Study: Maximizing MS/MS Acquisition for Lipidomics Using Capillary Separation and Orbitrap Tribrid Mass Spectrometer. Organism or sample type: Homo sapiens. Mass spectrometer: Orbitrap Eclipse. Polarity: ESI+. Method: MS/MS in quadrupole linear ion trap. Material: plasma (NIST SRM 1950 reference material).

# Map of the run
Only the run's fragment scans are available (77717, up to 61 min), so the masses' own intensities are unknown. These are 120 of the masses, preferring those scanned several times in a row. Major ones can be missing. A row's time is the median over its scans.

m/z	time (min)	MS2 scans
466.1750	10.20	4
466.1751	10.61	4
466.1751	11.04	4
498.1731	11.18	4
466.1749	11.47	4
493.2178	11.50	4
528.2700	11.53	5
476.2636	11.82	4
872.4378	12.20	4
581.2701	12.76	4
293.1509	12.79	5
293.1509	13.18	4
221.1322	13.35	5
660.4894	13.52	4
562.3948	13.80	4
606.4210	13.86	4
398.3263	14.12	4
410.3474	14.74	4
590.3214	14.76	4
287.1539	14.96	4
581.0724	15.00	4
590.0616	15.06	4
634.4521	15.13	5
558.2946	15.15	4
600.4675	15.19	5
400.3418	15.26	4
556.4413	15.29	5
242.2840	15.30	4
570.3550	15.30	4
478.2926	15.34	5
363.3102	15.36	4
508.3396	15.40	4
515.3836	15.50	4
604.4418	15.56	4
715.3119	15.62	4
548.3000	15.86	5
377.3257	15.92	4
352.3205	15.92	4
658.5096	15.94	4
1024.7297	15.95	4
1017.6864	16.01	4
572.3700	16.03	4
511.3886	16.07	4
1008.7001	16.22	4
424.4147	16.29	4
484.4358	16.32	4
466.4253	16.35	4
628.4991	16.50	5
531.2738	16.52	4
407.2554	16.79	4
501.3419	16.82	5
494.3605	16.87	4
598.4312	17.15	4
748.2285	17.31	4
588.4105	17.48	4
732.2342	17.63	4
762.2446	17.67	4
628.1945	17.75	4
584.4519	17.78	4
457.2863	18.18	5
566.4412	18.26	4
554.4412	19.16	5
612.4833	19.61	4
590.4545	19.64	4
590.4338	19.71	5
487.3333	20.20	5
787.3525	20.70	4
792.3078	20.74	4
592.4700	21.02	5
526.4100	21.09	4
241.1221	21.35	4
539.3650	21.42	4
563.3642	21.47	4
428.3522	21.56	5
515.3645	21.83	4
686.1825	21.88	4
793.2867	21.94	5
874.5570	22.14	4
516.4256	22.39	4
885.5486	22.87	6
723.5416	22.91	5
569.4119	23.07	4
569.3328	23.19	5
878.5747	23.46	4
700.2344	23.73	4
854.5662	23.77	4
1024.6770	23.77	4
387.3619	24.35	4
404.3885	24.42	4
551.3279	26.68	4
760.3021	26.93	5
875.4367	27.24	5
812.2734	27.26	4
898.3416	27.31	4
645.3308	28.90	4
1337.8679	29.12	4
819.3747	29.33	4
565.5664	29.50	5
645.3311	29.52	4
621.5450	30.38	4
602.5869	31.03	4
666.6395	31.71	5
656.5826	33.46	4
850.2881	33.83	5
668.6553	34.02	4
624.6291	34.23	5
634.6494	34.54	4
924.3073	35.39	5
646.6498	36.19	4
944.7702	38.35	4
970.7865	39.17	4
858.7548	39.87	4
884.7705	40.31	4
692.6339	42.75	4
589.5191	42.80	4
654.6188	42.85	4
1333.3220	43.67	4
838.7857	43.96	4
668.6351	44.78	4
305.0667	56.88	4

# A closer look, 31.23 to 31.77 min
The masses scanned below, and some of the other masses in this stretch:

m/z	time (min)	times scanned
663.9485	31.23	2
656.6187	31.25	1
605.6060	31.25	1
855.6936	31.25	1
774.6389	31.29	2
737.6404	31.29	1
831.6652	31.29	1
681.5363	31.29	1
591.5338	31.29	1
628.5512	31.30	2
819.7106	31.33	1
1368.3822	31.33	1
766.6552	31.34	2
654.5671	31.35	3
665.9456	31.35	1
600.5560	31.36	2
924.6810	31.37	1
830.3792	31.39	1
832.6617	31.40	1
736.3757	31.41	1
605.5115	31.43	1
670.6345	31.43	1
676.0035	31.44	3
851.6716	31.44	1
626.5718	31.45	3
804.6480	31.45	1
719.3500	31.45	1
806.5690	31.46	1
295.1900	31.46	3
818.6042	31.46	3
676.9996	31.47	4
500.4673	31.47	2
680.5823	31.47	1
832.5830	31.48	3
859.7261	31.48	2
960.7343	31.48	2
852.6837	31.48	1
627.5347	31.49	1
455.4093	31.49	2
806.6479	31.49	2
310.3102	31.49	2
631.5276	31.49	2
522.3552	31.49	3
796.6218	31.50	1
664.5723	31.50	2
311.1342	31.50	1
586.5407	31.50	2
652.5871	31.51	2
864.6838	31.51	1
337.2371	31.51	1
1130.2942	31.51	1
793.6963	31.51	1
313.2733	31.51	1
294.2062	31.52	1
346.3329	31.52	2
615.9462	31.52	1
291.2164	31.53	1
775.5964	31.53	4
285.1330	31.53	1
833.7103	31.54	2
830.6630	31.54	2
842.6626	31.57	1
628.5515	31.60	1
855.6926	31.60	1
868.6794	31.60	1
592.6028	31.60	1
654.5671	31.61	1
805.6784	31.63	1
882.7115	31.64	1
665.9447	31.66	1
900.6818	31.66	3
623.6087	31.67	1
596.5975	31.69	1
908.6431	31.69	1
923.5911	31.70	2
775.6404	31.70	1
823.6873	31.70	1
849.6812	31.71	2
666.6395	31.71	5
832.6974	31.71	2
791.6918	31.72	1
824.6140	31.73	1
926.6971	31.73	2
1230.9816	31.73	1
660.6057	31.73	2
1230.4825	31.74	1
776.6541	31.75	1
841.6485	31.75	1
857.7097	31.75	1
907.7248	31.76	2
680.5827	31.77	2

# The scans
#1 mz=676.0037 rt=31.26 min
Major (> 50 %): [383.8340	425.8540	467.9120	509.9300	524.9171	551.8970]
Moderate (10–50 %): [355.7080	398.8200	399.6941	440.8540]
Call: Likely inorganic or metal-containing ion.

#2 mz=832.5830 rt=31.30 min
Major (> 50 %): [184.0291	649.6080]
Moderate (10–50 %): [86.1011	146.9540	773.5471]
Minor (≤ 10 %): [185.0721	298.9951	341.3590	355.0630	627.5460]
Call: A weak lead: PC 38:4, C46H84NO8P, [M+Na]+. Another ion of the same compound would help confirm this.

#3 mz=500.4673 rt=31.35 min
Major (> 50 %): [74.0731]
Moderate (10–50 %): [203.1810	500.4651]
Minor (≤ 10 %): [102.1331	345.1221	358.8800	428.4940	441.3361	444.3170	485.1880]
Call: Best ion formula, uncertain: C30H62NO4+.

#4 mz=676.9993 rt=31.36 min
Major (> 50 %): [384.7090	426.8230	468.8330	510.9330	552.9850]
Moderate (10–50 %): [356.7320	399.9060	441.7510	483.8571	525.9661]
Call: Likely inorganic or metal-containing ion.

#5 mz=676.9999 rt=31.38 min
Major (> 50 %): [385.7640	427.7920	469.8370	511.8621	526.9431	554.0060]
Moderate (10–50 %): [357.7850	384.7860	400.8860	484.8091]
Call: Likely inorganic or metal-containing ion.

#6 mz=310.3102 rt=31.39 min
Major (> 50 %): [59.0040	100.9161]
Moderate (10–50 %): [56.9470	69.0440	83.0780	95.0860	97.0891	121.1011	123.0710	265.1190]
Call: Unassigned.

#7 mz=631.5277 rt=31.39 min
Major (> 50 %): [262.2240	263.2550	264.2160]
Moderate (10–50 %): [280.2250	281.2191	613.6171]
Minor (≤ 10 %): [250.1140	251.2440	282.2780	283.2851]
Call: Best ion formula, uncertain: C38H72NaO5+. Another ion of the same compound would help confirm this. Some main peaks are unassigned, so the spectrum may be mixed.

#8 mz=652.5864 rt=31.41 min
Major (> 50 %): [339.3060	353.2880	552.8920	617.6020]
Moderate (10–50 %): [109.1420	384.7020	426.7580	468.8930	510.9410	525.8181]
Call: Best ion formula, uncertain: C40H78NO5+. This scan alone may not settle the call.

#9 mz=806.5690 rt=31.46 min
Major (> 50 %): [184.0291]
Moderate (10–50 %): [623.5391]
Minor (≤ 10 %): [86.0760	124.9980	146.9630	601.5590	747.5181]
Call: Best ion formula, uncertain: C46H81NO8P+.

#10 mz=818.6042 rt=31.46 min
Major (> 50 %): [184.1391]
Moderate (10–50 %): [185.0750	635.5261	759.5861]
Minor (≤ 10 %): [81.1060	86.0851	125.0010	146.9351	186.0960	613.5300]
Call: Best ion formula, uncertain: C46H86NNaO7P+. Another ion of the same compound would help confirm this.

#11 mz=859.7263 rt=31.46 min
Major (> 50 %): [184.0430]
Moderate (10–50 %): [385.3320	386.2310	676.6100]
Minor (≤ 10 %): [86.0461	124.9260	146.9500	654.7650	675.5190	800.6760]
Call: A weak lead: SM 44:1;O3, C49H99N2O7P, [M+H]+. This scan alone may not settle the call.

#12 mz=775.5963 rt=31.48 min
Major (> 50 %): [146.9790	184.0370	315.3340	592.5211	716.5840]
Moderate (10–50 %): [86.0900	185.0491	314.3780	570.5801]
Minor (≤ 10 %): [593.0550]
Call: Probably PC 34:2, C42H80NO8P, as [M+NH4]+.

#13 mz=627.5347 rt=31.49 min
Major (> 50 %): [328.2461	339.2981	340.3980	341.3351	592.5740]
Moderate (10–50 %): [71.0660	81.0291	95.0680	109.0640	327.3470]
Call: No annotation.

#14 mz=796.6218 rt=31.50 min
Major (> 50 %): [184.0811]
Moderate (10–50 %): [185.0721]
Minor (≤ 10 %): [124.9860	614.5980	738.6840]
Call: Best ion formula, uncertain: C46H87NO7P+.

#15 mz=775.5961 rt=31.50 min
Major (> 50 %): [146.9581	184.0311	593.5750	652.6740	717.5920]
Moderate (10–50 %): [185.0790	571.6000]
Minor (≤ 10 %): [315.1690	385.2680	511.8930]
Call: Best ion formula, uncertain: C42H84N2O8P+. Class: Glycerophospholipids.

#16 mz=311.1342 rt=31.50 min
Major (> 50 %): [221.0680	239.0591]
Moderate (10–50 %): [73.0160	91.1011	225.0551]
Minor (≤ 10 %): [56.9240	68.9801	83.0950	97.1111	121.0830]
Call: Likely siloxane background ion. This scan alone may not settle the call.

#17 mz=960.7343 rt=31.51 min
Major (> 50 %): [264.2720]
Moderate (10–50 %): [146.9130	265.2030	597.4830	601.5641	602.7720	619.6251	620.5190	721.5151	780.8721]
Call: Best ion formula, uncertain: C53H102NO13+.

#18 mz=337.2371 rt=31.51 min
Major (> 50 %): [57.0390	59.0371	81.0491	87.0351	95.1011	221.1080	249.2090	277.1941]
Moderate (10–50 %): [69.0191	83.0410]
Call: Best ion formula, uncertain: C20H33O4+. Some main peaks are unassigned, so the spectrum may be mixed.

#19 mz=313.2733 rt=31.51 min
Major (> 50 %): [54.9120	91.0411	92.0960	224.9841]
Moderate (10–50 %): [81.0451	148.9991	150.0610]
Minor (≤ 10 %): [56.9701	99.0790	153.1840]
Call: Best ion formula, uncertain: C19H37O3+. Possibly formed in the source. Some main peaks are unassigned, so the spectrum may be mixed.

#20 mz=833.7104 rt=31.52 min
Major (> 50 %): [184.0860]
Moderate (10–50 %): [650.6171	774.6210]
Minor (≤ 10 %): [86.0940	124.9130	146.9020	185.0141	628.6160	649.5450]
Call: A weak lead: SM 42:0;O3, C47H97N2O7P, [M+H]+. This scan alone may not settle the call.

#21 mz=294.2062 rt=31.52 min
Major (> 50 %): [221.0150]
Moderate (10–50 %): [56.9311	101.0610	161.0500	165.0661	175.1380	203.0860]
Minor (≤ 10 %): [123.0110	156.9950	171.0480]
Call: Best ion formula, uncertain: C17H28NO3+. Some main peaks are unassigned, so the spectrum may be mixed.

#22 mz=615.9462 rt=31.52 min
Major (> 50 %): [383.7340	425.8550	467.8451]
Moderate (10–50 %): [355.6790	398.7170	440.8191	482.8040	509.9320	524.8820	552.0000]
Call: Likely inorganic or metal-containing ion.

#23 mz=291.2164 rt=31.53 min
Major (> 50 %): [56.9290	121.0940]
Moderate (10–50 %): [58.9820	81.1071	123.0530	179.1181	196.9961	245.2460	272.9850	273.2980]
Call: Unknown.

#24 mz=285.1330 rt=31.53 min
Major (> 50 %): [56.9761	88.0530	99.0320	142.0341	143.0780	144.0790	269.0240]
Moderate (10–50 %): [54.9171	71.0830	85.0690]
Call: No annotation.

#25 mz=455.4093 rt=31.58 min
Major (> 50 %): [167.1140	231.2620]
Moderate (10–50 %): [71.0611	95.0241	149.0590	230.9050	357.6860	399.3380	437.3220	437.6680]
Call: Best ion formula, uncertain: C28H55O4+. Some main peaks are unassigned, so the spectrum may be mixed.

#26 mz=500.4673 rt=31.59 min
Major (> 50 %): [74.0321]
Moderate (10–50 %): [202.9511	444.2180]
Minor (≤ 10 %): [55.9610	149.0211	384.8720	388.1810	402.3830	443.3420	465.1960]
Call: Best ion formula, uncertain: C30H62NO4+. Some main peaks are unassigned, so the spectrum may be mixed.

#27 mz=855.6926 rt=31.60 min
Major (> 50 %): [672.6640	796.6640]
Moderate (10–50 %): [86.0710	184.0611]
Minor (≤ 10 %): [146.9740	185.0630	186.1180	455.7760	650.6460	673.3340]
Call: Elutes with scan 20, and together they fit one molecule, C47H97N2O7P, as [M+H]+ there and [M+Na]+ here. Probably SM 42:0;O3, C47H97N2O7P, as [M+Na]+. Another ion of the same compound would help confirm this.

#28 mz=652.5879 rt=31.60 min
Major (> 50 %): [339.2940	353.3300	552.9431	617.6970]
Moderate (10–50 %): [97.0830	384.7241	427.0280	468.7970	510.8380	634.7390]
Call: Best ion formula, uncertain: C40H78NO5+.

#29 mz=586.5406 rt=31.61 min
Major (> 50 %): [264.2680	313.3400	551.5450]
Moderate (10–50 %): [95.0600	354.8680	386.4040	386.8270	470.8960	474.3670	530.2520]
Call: Best ion formula, uncertain: C35H72NO5+. Some main peaks are unassigned, so the spectrum may be mixed.

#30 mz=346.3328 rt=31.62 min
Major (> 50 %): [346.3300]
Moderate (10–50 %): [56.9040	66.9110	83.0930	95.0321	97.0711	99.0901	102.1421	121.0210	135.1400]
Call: No confident match or formula.

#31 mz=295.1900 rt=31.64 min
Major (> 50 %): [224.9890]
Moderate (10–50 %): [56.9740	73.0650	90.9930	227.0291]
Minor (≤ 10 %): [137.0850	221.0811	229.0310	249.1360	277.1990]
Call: Likely siloxane background ion. This scan alone may not settle the call.

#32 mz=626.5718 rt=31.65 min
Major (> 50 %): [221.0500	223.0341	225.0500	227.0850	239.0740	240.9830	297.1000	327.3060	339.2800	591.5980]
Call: Best ion formula, uncertain: C38H76NO5+.

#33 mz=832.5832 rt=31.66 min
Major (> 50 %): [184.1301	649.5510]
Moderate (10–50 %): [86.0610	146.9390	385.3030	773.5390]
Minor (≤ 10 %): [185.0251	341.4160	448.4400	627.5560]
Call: A weak lead: PC 38:4, C46H84NO8P, [M+Na]+. Another ion of the same compound would help confirm this.

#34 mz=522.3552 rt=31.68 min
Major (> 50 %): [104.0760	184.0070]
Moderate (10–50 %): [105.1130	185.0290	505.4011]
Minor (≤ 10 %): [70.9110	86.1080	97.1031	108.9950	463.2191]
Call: Best ion formula, uncertain: C26H53NO7P+.

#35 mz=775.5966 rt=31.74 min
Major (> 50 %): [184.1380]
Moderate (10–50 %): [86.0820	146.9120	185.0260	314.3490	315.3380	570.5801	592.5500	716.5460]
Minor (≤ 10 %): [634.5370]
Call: Best ion formula, uncertain: C42H84N2O8P+.

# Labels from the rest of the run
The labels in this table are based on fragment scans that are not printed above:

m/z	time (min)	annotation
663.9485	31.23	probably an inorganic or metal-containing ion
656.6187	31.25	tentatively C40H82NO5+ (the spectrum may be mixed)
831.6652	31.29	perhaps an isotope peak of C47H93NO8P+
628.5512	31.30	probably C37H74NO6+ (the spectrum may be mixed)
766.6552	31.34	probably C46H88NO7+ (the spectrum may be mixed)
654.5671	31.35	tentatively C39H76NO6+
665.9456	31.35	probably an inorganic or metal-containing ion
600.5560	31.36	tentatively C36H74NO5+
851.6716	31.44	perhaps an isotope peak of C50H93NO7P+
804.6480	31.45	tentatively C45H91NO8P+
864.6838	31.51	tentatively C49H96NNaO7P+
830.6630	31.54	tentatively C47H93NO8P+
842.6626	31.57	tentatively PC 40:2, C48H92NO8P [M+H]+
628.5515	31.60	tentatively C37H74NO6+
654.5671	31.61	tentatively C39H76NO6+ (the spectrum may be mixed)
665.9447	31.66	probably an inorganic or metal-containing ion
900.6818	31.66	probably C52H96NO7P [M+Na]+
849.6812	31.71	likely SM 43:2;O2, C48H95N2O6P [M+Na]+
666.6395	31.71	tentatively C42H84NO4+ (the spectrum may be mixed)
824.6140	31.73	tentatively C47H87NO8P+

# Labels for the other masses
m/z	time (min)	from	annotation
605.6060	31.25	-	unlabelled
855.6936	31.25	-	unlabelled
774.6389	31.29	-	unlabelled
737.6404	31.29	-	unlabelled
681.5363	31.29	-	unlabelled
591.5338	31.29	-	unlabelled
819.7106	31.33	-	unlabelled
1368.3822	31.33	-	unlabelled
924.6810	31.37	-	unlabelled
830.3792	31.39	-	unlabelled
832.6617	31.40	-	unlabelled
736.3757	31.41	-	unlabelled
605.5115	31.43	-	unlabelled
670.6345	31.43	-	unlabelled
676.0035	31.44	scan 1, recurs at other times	probably an inorganic or metal-containing ion (perhaps background, or a peak's tail)
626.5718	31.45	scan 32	tentatively C38H76NO5+
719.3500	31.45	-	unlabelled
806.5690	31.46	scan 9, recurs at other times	tentatively C46H81NO8P+ (perhaps background, or a peak's tail)
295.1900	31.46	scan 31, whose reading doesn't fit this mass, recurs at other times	unlabelled (perhaps background, or a peak's tail)
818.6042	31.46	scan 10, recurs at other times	tentatively C46H86NNaO7P+ (perhaps background, or a peak's tail)
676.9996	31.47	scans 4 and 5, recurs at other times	probably an inorganic or metal-containing ion (perhaps background, or a peak's tail)
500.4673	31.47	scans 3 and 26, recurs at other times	tentatively C30H62NO4+ (perhaps background, or a peak's tail)
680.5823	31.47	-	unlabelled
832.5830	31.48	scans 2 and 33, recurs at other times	tentatively PC 38:4, C46H84NO8P [M+Na]+ (perhaps background, or a peak's tail)
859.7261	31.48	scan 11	tentatively SM 44:1;O3, C49H99N2O7P [M+H]+
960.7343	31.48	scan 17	tentatively C53H102NO13+
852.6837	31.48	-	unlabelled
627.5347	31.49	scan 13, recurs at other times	unlabelled (perhaps background, or a peak's tail)
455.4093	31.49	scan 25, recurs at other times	tentatively C28H55O4+ (the spectrum may be mixed) (perhaps background, or a peak's tail)
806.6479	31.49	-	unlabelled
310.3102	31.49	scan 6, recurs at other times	unlabelled (perhaps background, or a peak's tail)
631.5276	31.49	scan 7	tentatively C38H72NaO5+ (the spectrum may be mixed)
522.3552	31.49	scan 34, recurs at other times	tentatively C26H53NO7P+ (perhaps background, or a peak's tail)
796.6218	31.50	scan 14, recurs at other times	tentatively C46H87NO7P+ (perhaps background, or a peak's tail)
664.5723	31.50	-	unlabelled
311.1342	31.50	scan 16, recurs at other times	probably a siloxane background ion (perhaps background, or a peak's tail)
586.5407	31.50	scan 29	tentatively C35H72NO5+ (the spectrum may be mixed)
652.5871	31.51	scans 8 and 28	tentatively C40H78NO5+
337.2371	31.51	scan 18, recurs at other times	tentatively C20H33O4+ (the spectrum may be mixed) (perhaps background, or a peak's tail)
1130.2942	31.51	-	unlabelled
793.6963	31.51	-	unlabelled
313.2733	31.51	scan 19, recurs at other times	tentatively C19H37O3+ (the spectrum may be mixed) (perhaps background, or a peak's tail)
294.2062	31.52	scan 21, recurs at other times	tentatively C17H28NO3+ (the spectrum may be mixed) (perhaps background, or a peak's tail)
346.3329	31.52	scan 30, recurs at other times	unlabelled (perhaps background, or a peak's tail)
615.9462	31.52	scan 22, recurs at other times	probably an inorganic or metal-containing ion (perhaps background, or a peak's tail)
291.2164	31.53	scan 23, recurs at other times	unlabelled (perhaps background, or a peak's tail)
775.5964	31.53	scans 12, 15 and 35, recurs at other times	likely PC 34:2, C42H80NO8P [M+NH4]+ (perhaps background, or a peak's tail)
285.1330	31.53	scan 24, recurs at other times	unlabelled (perhaps background, or a peak's tail)
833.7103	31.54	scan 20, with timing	probably [M+H]+ of the molecule that gives 855.6926 (likely SM 42:0;O3)
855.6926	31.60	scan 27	likely SM 42:0;O3, C47H97N2O7P [M+Na]+
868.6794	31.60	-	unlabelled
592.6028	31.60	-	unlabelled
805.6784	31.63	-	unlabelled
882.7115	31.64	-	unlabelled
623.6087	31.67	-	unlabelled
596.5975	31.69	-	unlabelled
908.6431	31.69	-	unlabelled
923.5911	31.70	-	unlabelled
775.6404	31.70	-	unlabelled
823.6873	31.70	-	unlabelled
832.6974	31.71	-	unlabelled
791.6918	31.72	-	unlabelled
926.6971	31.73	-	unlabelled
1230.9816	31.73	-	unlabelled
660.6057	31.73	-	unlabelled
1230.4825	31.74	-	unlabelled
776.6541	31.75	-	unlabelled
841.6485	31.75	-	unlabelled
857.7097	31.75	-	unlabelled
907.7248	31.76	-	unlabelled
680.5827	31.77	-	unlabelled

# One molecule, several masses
- At 31.60 min, 2 masses probably come from one molecule, likely SM 42:0;O3 (C47H97N2O7P): 855.6926 [M+Na]+ and 833.7103 [M+H]+.